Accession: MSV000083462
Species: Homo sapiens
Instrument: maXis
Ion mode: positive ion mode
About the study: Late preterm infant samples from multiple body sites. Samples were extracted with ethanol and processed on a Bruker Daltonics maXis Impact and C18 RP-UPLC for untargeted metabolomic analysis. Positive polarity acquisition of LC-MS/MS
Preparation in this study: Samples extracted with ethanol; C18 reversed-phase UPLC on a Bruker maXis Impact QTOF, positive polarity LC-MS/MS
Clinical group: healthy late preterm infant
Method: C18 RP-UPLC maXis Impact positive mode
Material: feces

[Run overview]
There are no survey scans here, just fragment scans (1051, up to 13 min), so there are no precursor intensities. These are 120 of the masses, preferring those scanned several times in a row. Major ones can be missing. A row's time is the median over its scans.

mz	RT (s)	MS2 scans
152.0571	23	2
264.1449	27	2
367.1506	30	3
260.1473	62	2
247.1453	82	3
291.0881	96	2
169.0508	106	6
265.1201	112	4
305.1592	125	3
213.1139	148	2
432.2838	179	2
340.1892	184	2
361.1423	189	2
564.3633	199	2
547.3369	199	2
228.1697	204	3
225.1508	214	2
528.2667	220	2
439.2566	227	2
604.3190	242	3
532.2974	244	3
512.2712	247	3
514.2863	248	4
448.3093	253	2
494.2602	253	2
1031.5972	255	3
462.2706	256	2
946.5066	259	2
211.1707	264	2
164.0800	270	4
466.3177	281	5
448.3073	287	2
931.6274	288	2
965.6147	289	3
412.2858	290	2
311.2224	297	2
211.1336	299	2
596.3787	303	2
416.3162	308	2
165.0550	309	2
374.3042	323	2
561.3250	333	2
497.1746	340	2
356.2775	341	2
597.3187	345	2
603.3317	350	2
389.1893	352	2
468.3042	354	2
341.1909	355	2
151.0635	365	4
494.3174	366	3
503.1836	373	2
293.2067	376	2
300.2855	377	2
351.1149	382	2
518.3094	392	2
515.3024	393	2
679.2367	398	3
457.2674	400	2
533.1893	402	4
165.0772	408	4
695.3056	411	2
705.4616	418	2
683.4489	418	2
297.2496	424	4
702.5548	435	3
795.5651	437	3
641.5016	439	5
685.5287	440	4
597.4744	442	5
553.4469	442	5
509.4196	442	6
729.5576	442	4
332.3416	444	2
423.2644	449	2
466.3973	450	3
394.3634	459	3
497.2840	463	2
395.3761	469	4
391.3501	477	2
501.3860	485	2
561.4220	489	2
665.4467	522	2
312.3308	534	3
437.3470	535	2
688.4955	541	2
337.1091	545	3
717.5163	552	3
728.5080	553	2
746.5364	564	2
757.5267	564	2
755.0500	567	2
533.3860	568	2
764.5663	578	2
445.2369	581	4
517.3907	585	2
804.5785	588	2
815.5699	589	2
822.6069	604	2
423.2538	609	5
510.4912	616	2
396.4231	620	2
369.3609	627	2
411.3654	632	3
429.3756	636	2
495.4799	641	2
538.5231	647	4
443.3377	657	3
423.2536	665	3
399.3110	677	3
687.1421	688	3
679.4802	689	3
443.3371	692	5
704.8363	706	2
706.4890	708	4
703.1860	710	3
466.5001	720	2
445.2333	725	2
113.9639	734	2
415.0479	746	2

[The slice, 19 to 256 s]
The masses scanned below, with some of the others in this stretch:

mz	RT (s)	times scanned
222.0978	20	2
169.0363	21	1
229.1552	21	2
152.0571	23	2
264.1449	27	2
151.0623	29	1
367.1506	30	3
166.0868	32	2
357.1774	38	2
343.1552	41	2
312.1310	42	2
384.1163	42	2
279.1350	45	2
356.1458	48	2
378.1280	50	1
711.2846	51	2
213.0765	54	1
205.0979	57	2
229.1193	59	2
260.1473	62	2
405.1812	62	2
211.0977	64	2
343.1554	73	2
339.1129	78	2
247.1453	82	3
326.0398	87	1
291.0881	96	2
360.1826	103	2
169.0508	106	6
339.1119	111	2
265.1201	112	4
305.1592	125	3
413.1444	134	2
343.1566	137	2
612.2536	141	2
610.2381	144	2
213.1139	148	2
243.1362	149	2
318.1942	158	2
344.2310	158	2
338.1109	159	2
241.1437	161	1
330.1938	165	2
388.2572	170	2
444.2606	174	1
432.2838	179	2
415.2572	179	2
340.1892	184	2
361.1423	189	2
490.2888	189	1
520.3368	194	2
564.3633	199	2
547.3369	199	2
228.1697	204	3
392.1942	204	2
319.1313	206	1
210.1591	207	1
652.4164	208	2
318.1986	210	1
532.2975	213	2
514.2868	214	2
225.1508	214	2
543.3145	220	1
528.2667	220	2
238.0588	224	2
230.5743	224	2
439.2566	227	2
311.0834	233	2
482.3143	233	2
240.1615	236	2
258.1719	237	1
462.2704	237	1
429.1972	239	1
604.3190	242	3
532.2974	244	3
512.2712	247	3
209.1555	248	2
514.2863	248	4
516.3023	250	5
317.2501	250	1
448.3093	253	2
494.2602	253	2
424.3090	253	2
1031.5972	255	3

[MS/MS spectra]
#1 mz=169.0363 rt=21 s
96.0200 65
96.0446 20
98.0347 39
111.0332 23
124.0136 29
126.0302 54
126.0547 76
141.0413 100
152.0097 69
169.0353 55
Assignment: Likely Uric acid, O=c1[nH]c(=O)c2[nH]c(O)nc2[nH]1 (C5H4N4O3, [M+H]+). Confidence 0.81. Likely class: Imidazopyrimidines.
Possible structures for C5H4N4O3 [M+H]+ (probability): Uric acid, O=c1[nH]c(=O)c2[nH]c(O)nc2[nH]1, p=81%; 2,4-dihydro-1H-pyrazolo[4,3-d]pyrimidine-3,5,7-trione, O=c1[nH]c(=O)c2[nH][nH]c(=O)c2[nH]1, p=4%; other, p=15%
Annotated peaks: 96.0200 C3H2N3O+; 98.0347 C3H4N3O+; 124.0136 C4H2N3O2+; 126.0302 C4H4N3O2+; 141.0413 C4H5N4O2+; 169.0353 C5H5N4O3+ precursor

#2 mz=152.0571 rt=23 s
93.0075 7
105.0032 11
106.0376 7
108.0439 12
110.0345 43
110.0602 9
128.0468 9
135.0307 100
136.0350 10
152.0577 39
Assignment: Composition C5H6N5O+; not identified further. A better scan would help confirm this. Confidence 0.98.
Annotated peaks: 93.0075 C4HN2O+; 110.0345 C4H4N3O+; 135.0307 C5H3N4O+; 152.0577 C5H6N5O+ precursor

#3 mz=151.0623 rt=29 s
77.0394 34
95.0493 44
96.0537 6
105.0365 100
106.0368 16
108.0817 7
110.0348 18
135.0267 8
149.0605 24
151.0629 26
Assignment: C6H7N4O+; most likely C6H6N4O as [M+H]+. No structure assigned. Some main peaks are unassigned, so the spectrum may be mixed.

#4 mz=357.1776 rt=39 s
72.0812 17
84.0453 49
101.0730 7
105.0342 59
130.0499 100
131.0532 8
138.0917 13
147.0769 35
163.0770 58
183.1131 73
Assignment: C15H25N4O6+; most likely C15H24N4O6 as [M+H]+. No structure assigned. Confidence 0.84.
Possible structures (probability): CC(C)C(NC(=O)C1CCC(=O)N1)C(=O)NC(CCC(N)=O)C(=O)O as [M+H]+ (in silico), p=15%; Glu-Val-Gln, CC(C)C(NC(=O)C(N)CCC(=O)O)C(=O)NC(CCC(N)=O)C(=O)O as [M+H-H2O]+, p=8%; other, p=77%
Annotated peaks: 72.0812 C4H10N+; 84.0453 C4H6NO+; 101.0730 C4H9N2O+; 105.0342 C7H5O+; 130.0499 C5H8NO3+; 138.0917 C8H12NO+; 147.0769 C5H11N2O3+; 163.0770 C10H11O2+; 183.1131 C9H15N2O2+

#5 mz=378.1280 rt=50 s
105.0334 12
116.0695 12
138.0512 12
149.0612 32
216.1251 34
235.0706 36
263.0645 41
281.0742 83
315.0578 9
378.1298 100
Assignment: C15H21N3NaO7+; most likely C15H21N3O7 as [M+Na]+. No structure assigned. Confidence 0.89.
Possible structures for C15H21N3O7 [M+Na]+ (probability): O=C(O)CCC(NC(=O)C1CCC(=O)N1)C(=O)N1CCCC1C(=O)O (in silico), p=20%; other, p=80%
Annotated peaks: 149.0612 C9H9O2+; 216.1251 C10H18NO4+; 263.0645 C10H12N2NaO5+; 281.0742 C10H14N2NaO6+; 378.1298 C15H21N3NaO7+ precursor

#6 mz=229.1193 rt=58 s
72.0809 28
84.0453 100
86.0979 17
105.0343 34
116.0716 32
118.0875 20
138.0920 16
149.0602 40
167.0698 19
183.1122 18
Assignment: C10H17N2O4+; most likely C10H16N2O4 as [M+H]+. No structure assigned. Confidence 0.83. Likely class: Carboxylic acids and derivatives.
Possible structures (probability): Pyroglutamylvaline, CC(C)C(NC(=O)C1CCC(=O)N1)C(=O)O as [M+H]+, p=8%; H-glu-val-oh, CC(C)C(NC(=O)C(N)CCC(=O)O)C(=O)O as [M+H-H2O]+, p=5%; other, p=87%
Annotated peaks: 72.0809 C4H10N+; 84.0453 C4H6NO+; 86.0979 C5H12N+; 105.0343 C7H5O+; 116.0716 C5H10NO2+; 118.0875 C5H12NO2+; 138.0920 C8H12NO+; 149.0602 C9H9O2+; 167.0698 C9H11O3+; 183.1122 C9H15N2O2+

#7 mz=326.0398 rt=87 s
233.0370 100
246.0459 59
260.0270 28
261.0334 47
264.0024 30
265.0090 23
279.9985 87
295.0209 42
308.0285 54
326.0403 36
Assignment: Likely Urothion, CSc1c(C(O)CO)sc2nc3nc(N)[nH]c(=O)c3nc12 (C11H11N5O3S2, [M+H]+). Confidence 0.78.
Possible structures for C11H11N5O3S2 [M+H]+ (probability): Urothion, CSc1c(C(O)CO)sc2nc3nc(N)[nH]c(=O)c3nc12, p=78%; other, p=22%
Annotated peaks: 246.0459 C10H8N5OS+; 264.0024 C9H6N5OS2+ (*c1sc2nc3nc(N)[nH]c(=O)c3nc2c1SC); 279.9985 C9H6N5O2S2+; 308.0285 C11H10N5O2S2+; 326.0403 C11H12N5O3S2+ precursor

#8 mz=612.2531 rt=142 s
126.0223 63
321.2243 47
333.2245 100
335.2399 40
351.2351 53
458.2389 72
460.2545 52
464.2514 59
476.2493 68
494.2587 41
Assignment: C26H46NO11S2+; most likely C26H45NO11S2 as [M+H]+. No structure assigned. A better scan would help confirm this. Confidence 0.90.
Possible structures for C26H45NO11S2 [M+H]+ (probability): CC(CCC(=O)NCCS(=O)(=O)O)C1CCC2C3C(O)CC4CC(OS(=O)(=O)O)CCC4(CO)C3CC(O)C12C (in silico), p=6%; CC(CCC(=O)NCCS(=O)(=O)O)C1CCC2C3C(O)CC4CC(OS(=O)(=O)O)CCC4(C)C3CC(O)C12CO (in silico), p=4%; other, p=90%
Annotated peaks: 126.0223 C2H8NO3S+

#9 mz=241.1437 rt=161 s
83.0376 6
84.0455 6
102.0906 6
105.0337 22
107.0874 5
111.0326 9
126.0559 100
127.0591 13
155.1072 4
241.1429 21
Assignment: By mass alone: 107.0874 C8H11+. No confident formula. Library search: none.

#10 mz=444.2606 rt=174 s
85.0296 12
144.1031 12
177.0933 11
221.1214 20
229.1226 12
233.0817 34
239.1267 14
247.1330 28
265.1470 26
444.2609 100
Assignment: Ion formula probably C22H38NO8+. The call may need more than this one scan. Confidence 0.51.
Annotated peaks: 85.0296 C4H5O2+; 177.0933 C11H13O2+; 229.1226 C15H17O2+; 233.0817 C13H13O4+; 239.1267 C13H19O4+; 265.1470 C15H21O4+; 444.2609 C22H38NO8+ precursor

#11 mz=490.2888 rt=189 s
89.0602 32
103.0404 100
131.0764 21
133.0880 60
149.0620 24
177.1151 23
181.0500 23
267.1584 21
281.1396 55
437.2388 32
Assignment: Ion formula probably C20H44NO12+. Confidence 0.77.
Possible structures for C20H40O12 [M+NH4]+ (probability): CC(=O)OC(O)COCCOCCOCCOCCOCCOCCOCCOCCO, p=7%; O=C(CO)OCCOCCOCCOCCOCCOCCOCCOCCOCCO (in silico), p=3%; other, p=90%
Annotated peaks: 89.0602 C4H9O2+; 103.0404 C4H7O3+; 133.0880 C6H13O3+; 149.0620 C9H9O2+; 181.0500 C9H9O4+; 267.1584 C15H23O4+; 437.2388 C20H37O10+

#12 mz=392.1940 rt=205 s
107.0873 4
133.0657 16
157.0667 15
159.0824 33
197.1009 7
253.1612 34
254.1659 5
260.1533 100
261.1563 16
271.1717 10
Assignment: Ion formula probably C21H30NO4S+. A better scan would help confirm this.

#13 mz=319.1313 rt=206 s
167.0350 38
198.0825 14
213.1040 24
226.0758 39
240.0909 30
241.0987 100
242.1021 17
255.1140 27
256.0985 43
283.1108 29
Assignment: C16H19N2O5+; most likely C16H18N2O5 as [M+H]+. No structure assigned. Confidence 0.89.
Possible structures for C16H18N2O5 [M+H]+ (probability): C=CC1=C(C)C(O)(C=C2NC(=O)C(CCC(=O)O)=C2C)NC1=O, p=9%; C=CC1=C(C)C(=O)NC1(O)C=C1NC(=O)C(CCC(=O)O)=C1C, p=8%; C=CC1=C(C)C(=O)NC1=CC1(O)NC(=O)C(CCC(=O)O)=C1C, p=5%; other, p=78%
Annotated peaks: 167.0350 C8H7O4+; 213.1040 C13H13N2O+; 241.0987 C14H13N2O2+; 255.1140 C15H15N2O2+; 256.0985 C15H14NO3+; 283.1108 C16H15N2O3+

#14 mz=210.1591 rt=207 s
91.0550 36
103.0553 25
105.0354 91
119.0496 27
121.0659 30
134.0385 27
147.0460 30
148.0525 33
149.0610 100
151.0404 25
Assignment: No confident formula. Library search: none.

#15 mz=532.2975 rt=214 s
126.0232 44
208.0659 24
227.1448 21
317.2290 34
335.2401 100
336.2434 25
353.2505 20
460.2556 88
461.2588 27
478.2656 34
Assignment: C26H46NO8S+; most likely C26H45NO8S as [M+H]+. No structure assigned. Confidence 0.98. Likely class: Steroids and steroid derivatives.
Possible structures for C26H45NO8S [M+H]+ (probability): CC(CCC(=O)NCCS(=O)(=O)O)C1CCC2(O)C3C(O)CC4CC(O)CC(O)C4(C)C3CCC12C, p=4%; CC(CCC(=O)NCCS(=O)(=O)O)C1CCC2C3C(O)C(O)C4CC(O)CCC4(C)C3CC(O)C12C (in silico), p=3%; CC(CCC(=O)NCCS(=O)(=O)O)C1CCC2C3C(O)CC4CC(O)CC(O)C4(C)C3CC(O)C12C (in silico), p=3%; other, p=90%
Annotated peaks: 126.0232 C2H8NO3S+; 208.0659 C7H14NO4S+; 227.1448 C16H19O+; 460.2556 C26H38NO4S+; 478.2656 C26H40NO5S+

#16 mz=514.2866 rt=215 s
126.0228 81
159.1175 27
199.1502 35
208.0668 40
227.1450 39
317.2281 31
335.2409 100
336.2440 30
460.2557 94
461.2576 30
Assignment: Appears at about the same time as scan 15, and the two masses fit one molecule, C26H45NO8S, as [M+H]+ there and [M+H-H2O]+ here. Going by this scan only: Tentatively 7-oxo-taurodeoxycholate, CC(CCC(=O)NCCS(=O)(=O)O)C1CCC2C3C(=O)CC4CC(O)CCC4(C)C3CC(O)C12C (C26H43NO7S, [M+H]+). Confidence 0.51. Likely class: Steroids and steroid derivatives.
Possible structures for C26H43NO7S [M+H]+ (probability): 7-oxo-taurodeoxycholate, CC(CCC(=O)NCCS(=O)(=O)O)C1CCC2C3C(=O)CC4CC(O)CCC4(C)C3CC(O)C12C, p=51%; other, p=49%
Annotated peaks: 126.0228 C2H8NO3S+; 159.1175 C12H15+; 199.1502 C15H19+; 208.0668 C7H14NO4S+; 227.1450 C16H19O+; 317.2281 C24H29+; 460.2557 C26H38NO4S+

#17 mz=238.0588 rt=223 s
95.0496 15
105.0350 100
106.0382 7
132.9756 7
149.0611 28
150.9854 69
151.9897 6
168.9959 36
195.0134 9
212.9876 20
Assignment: Likely iron adduct ion: FeC7H20NO2S+. A better scan would help confirm this. Confidence 0.80.

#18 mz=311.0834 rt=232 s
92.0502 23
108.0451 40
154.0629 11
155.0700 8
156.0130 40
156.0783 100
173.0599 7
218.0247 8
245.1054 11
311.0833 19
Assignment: [M+H]+ of Sulfadimethoxine (C12H14N4O4S); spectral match. COc1cc(NS(=O)(=O)c2ccc(N)cc2)nc(OC)n1 The spectrum does not separate it from Sulfadoxine (COc1ncnc(NS(=O)(=O)c2ccc(N)cc2)c1OC). Belongs to Benzenoids > Benzene and substituted derivatives.
Annotated peaks: 92.0502 C6H6N+; 108.0451 C6H6NO+; 154.0629 C6H8N3O2+; 156.0130 C6H6NO2S+; 156.0783 C6H10N3O2+; 218.0247 C6H8N3O4S+; 245.1054 C12H13N4O2+; 311.0833 C12H15N4O4S+ precursor

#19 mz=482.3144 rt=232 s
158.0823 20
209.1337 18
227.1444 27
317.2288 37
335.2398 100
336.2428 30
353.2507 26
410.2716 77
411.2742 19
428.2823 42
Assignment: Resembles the [M+H]+ spectrum of 3alpha,6beta,7beta,12alpha-Tetrahydroxy-5beta-cholan-24-oic Acid (CC(CCC(=O)O)C1CCC2C3C(O)C(O)C4CC(O)CCC4(C)C3CC(O)C12C, m/z 425.2898); the precursor differs by +C2H3NO. Likely C26H43NO7, observed as [M+H]+. The scaffold is a hypothesis.
Annotated peaks: 209.1337 C16H17+; 227.1444 C16H19O+; 317.2288 C24H29+; 335.2398 C24H31O+; 353.2507 C24H33O2+; 410.2716 C26H36NO3+; 428.2823 C26H38NO4+

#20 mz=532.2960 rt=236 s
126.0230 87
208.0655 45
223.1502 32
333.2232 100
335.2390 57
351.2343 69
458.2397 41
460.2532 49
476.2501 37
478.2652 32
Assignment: Ion formula probably C26H46NO8S+. Confidence 0.55. Likely class: Steroids and steroid derivatives.
Annotated peaks: 126.0230 C2H8NO3S+; 208.0655 C7H14NO4S+; 223.1502 C17H19+; 460.2532 C26H38NO4S+; 478.2652 C26H40NO5S+

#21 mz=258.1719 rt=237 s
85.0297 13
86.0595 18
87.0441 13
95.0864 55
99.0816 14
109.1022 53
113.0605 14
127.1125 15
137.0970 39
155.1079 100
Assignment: C13H24NO4+; most likely C13H23NO4 as [M+H]+. No structure assigned. Confidence 0.86.
Annotated peaks: 85.0297 C4H5O2+; 86.0595 C4H8NO+; 87.0441 C4H7O2+; 95.0864 C7H11+; 99.0816 C6H11O+; 109.1022 C8H13+; 113.0605 C6H9O2+; 127.1125 C8H15O+; 137.0970 C9H13O+; 155.1079 C9H15O2+

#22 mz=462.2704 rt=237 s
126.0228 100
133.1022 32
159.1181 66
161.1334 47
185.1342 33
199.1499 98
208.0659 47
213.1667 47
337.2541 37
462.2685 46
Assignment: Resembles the [M+H-2H2O]+ spectrum of Taurodeoxycholic acid (CC(CCC(=O)NCCS(=O)(=O)O)C1CCC2C3CCC4CC(O)CCC4(C)C3CC(O)C12C, m/z 464.2829); the precursor differs by -H2. Ion formula C26H40NO4S+. The link is tentative.
Annotated peaks: 126.0228 C2H8NO3S+; 133.1022 C10H13+; 159.1181 C12H15+; 161.1334 C12H17+; 185.1342 C14H17+; 199.1499 C15H19+; 208.0659 C7H14NO4S+; 337.2541 C24H33O+; 462.2685 C26H40NO4S+ precursor

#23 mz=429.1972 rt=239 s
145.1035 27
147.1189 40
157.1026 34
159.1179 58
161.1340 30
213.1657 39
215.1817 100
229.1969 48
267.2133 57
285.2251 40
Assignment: C21H33O7S+; most likely C21H32O7S as [M+H]+. No structure assigned. Confidence 0.91.
Annotated peaks: 145.1035 C11H13+; 147.1189 C11H15+; 157.1026 C12H13+; 159.1179 C12H15+; 161.1340 C12H17+; 213.1657 C16H21+; 229.1969 C17H25+

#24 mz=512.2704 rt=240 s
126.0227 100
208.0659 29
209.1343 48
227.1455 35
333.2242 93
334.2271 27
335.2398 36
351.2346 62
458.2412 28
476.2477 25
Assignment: Composition C26H42NO7S+; not identified further. Confidence 0.99.
Possible structures for C26H41NO7S [M+H]+ (probability): CC(CCC(=O)NCCS(=O)(=O)O)C1CCC2C3C(O)CC4=CC(=O)CCC4(C)C3CC(O)C12C (in silico), p=8%; CC(CCC(=O)NCCS(=O)(=O)O)C1CC(=O)C2=C3CCC4CC(O)CCC4(C)C3CC(O)C21C (in silico), p=3%; other, p=89%
Annotated peaks: 126.0227 C2H8NO3S+; 208.0659 C7H14NO4S+; 209.1343 C16H17+; 458.2412 C26H36NO4S+; 476.2477 C26H38NO5S+

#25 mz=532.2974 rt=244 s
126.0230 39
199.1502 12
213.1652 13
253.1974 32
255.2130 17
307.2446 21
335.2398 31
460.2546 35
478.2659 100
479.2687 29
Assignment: Level 3: related to the [M+H]+ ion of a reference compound, CC(CCC(O)C(C)C(=O)NCCS(=O)(=O)O)C1CCC2C3C(O)CC4CC(O)CCC4(C)C3CC(O)C12C, with -C3H6 (-42.0470 Da). Ion C26H46NO8S+, neutral C26H45NO8S. The scaffold is a hypothesis.
Annotated peaks: 126.0230 C2H8NO3S+; 199.1502 C15H19+; 213.1652 C16H21+; 460.2546 C26H38NO4S+; 478.2659 C26H40NO5S+

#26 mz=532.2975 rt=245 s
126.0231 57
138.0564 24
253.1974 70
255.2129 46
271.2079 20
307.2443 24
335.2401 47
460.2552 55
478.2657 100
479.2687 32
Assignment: Level 3: related to the [M+H]+ ion of a known compound, CC(CCC(O)C(C)C(=O)NCCS(=O)(=O)O)C1CCC2C3C(O)CC4CC(O)CCC4(C)C3CC(O)C12C, with -C3H6 (-42.0470 Da). So [M+H]+ of C26H45NO8S. The formula is firmer than the structure.
Annotated peaks: 126.0231 C2H8NO3S+; 460.2552 C26H38NO4S+; 478.2657 C26H40NO5S+

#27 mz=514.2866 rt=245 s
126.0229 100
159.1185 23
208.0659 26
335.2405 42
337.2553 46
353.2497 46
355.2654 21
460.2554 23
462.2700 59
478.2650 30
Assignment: Composition C26H44NO7S+; not identified further. Confidence 0.97. Likely class: Steroids and steroid derivatives.
Annotated peaks: 126.0229 C2H8NO3S+; 159.1185 C12H15+; 208.0659 C7H14NO4S+; 460.2554 C26H38NO4S+; 478.2650 C26H40NO5S+

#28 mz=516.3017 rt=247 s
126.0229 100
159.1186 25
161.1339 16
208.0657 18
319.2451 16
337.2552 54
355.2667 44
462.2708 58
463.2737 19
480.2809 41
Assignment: [M+H]+ of taurohyocholic acid (C26H45NO7S); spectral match. CC(CCC(=O)NCCS(=O)(=O)O)C1CCC2C3C(O)C(O)C4CC(O)CCC4(C)C3CCC12C.
Annotated peaks: 126.0229 C2H8NO3S+; 159.1186 C12H15+; 161.1339 C12H17+; 208.0657 C7H14NO4S+ (*C(C)CCC(=O)NCCS(=O)(=O)O); 462.2708 C26H40NO4S+; 480.2809 C26H42NO5S+

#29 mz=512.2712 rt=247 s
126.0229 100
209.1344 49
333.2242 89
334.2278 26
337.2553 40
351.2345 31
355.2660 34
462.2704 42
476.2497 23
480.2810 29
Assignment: Level 3: related to the [M+H-H2O]+ ion of taurohyocholic acid, CC(CCC(=O)NCCS(=O)(=O)O)C1CCC2C3C(O)C(O)C4CC(O)CCC4(C)C3CCC12C, with +O -H2 (+13.9793 Da). Ion formula C26H42NO7S+. Treat the relationship as a lead only.
Annotated peaks: 126.0229 C2H8NO3S+; 209.1344 C16H17+; 476.2497 C26H38NO5S+

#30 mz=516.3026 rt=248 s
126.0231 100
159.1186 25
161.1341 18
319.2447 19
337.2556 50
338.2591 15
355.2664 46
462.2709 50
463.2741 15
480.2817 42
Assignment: Composition C26H46NO7S+; not identified further. Confidence 1.00. Likely class: Steroids and steroid derivatives.
Annotated peaks: 126.0231 C2H8NO3S+; 159.1186 C12H15+; 161.1341 C12H17+; 462.2709 C26H40NO4S+; 480.2817 C26H42NO5S+

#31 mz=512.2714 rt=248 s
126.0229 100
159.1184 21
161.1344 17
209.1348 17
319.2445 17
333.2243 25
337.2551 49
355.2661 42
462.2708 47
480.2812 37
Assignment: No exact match. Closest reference: taurohyocholic acid, CC(CCC(=O)NCCS(=O)(=O)O)C1CCC2C3C(O)C(O)C4CC(O)CCC4(C)C3CCC12C ([M+H-H2O]+ 498.2884), shifted by +13.9793 (+O -H2). Ion formula C26H42NO7S+. Reads as CH2 oxidized to a carbonyl. The scaffold is a hypothesis.
Annotated peaks: 126.0229 C2H8NO3S+; 159.1184 C12H15+; 161.1344 C12H17+

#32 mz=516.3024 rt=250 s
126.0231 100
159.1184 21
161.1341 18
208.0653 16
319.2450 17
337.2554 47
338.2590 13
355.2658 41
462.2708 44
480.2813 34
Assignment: Level 2: taurohyocholic acid | C26H45NO7S | [M+H]+ | CC(CCC(=O)NCCS(=O)(=O)O)C1CCC2C3C(O)C(O)C4CC(O)CCC4(C)C3CCC12C.
Annotated peaks: 126.0231 C2H8NO3S+; 159.1184 C12H15+; 161.1341 C12H17+; 208.0653 C7H14NO4S+ (*C(C)CCC(=O)NCCS(=O)(=O)O); 462.2708 C26H40NO4S+; 480.2813 C26H42NO5S+

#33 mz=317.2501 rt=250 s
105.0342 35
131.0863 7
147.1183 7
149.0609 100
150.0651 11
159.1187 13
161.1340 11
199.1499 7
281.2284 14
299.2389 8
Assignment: Composition C21H33O2+; not identified further. Confidence 0.97.
Annotated peaks: 105.0342 C7H5O+; 131.0863 C10H11+; 147.1183 C11H15+; 149.0609 C9H9O2+; 159.1187 C12H15+; 161.1340 C12H17+; 199.1499 C15H19+; 281.2284 C21H29+; 299.2389 C21H31O+

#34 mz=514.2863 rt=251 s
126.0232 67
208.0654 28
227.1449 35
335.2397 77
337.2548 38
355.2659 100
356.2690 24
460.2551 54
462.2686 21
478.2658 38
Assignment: C26H44NO7S+; most likely C26H43NO7S as [M+H]+. No structure assigned. Confidence 0.74. Likely class: Steroids and steroid derivatives.
Possible structures for C26H43NO7S [M+H]+ (probability): 7-oxo-taurodeoxycholate, CC(CCC(=O)NCCS(=O)(=O)O)C1CCC2C3C(=O)CC4CC(O)CCC4(C)C3CC(O)C12C, p=9%; CC(CCC(=O)NCCS(=O)(=O)O)C1CCC23C4C(CC(O)C12C)C1(C)CCC(O)CC1CC43O, p=3%; other, p=88%
Annotated peaks: 126.0232 C2H8NO3S+; 208.0654 C7H14NO4S+; 227.1449 C16H19O+; 460.2551 C26H38NO4S+; 478.2658 C26H40NO5S+

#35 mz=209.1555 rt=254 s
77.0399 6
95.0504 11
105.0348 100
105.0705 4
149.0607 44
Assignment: Composition C13H21O2+; not identified further. Confidence 0.99.
Annotated peaks: 77.0399 C6H5+; 95.0504 C6H7O+; 105.0348 C7H5O+; 105.0705 C8H9+

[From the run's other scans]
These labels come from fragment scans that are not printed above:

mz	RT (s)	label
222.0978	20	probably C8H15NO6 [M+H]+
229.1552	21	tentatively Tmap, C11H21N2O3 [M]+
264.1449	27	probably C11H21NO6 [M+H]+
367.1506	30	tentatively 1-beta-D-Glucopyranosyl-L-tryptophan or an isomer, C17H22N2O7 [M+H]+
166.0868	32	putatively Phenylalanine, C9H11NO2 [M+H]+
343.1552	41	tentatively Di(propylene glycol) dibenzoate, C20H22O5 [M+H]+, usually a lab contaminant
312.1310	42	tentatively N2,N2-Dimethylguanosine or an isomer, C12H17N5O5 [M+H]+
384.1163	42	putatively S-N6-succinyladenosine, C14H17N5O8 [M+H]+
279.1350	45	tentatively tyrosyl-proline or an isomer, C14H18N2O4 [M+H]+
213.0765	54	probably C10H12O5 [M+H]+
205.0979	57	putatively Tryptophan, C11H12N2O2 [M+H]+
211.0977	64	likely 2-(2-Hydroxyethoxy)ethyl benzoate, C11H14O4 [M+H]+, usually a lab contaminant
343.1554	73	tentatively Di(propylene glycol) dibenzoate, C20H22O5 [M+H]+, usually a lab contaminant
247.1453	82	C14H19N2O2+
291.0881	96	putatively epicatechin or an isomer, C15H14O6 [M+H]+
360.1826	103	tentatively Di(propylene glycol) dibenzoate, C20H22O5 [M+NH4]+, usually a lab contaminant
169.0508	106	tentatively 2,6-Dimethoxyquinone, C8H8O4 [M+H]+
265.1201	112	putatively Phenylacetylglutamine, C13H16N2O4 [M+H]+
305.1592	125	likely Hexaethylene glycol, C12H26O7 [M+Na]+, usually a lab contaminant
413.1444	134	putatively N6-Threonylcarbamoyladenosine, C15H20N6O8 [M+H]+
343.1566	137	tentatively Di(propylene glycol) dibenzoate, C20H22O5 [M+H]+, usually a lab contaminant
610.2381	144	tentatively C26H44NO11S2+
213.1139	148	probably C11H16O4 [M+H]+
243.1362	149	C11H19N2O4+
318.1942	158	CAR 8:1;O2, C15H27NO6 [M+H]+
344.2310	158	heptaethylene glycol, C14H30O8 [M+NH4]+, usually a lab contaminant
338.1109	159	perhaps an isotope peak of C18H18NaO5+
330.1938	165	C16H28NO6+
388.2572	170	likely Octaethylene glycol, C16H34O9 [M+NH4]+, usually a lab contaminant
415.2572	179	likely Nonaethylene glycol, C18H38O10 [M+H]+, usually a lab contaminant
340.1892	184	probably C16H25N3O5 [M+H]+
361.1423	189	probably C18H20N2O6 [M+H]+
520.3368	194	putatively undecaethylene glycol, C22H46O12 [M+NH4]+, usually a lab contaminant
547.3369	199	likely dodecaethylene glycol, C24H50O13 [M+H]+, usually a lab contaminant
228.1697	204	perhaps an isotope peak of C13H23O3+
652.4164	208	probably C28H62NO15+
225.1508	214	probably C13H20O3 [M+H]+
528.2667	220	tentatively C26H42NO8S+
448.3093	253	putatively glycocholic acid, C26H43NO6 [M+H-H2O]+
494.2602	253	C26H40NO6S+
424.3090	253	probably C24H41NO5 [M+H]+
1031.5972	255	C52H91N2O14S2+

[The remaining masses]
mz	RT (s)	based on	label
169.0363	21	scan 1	likely Uric acid, C5H4N4O3 [M+H]+
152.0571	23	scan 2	probably C5H6N5O+
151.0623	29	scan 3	probably C6H6N4O [M+H]+ (the spectrum may be mixed)
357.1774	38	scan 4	probably C15H24N4O6 [M+H]+
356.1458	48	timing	probably [M+H]+ of the molecule that gives 378.1280 (C15H21N3O7)
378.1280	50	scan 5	probably C15H21N3O7 [M+Na]+
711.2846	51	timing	probably [2M+H]+ of the molecule that gives 378.1280 (C15H21N3O7)
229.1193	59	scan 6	probably C10H16N2O4 [M+H]+
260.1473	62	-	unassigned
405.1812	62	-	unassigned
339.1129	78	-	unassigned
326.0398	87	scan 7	likely Urothion, C11H11N5O3S2 [M+H]+
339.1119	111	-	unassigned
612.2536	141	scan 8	probably C26H45NO11S2 [M+H]+
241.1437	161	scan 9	unassigned
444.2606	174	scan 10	tentatively C22H38NO8+
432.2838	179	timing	probably [M+NH4]+ of the molecule that gives 415.2572 (likely Nonaethylene glycol), usually a lab contaminant
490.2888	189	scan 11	tentatively C20H44NO12+
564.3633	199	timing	probably [M+NH4]+ of the molecule that gives 547.3369 (likely dodecaethylene glycol), usually a lab contaminant
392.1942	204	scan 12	tentatively C21H30NO4S+
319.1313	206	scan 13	probably C16H18N2O5 [M+H]+
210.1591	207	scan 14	unassigned
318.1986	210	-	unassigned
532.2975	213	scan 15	probably C26H45NO8S [M+H]+
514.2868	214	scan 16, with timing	tentatively 7-oxo-taurodeoxycholate, C26H43NO7S [M+H]+, though it may just be [M+H-H2O]+ of the molecule that gives 532.2975 (C26H45NO8S)
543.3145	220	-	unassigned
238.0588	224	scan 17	probably an iron adduct ion
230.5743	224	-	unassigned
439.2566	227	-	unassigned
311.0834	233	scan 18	putatively Sulfadimethoxine or an isomer, C12H14N4O4S [M+H]+, often an added standard
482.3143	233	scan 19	probably C26H43NO7 [M+H]+
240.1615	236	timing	probably [M+H-H2O]+ of the molecule that gives 258.1719 (C13H23NO4)
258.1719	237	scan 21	probably C13H23NO4 [M+H]+
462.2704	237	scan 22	C26H40NO4S+
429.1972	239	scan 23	probably C21H32O7S [M+H]+
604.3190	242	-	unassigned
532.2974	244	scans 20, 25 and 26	probably C26H45NO8S [M+H]+
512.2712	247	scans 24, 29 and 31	C26H42NO7S+
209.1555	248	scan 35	C13H21O2+
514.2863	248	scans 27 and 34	probably C26H43NO7S [M+H]+
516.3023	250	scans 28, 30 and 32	putatively taurohyocholic acid, C26H45NO7S [M+H]+
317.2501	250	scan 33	C21H33O2+

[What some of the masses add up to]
- At 50 s, 3 masses probably come from one molecule, C15H21N3O7: 378.1280 [M+Na]+, 356.1458 [M+H]+ and 711.2846 [2M+H]+.
- At 179 s, 2 masses probably come from one molecule, likely Nonaethylene glycol (C18H38O10), usually a lab contaminant: 415.2572 [M+H]+ and 432.2838 [M+NH4]+.
- At 199 s, 2 masses probably come from one molecule, likely dodecaethylene glycol (C24H50O13), usually a lab contaminant: 547.3369 [M+H]+ and 564.3633 [M+NH4]+.
- At 237 s, 2 masses probably come from one molecule, C13H23NO4: 258.1719 [M+H]+ and 240.1615 [M+H-H2O]+.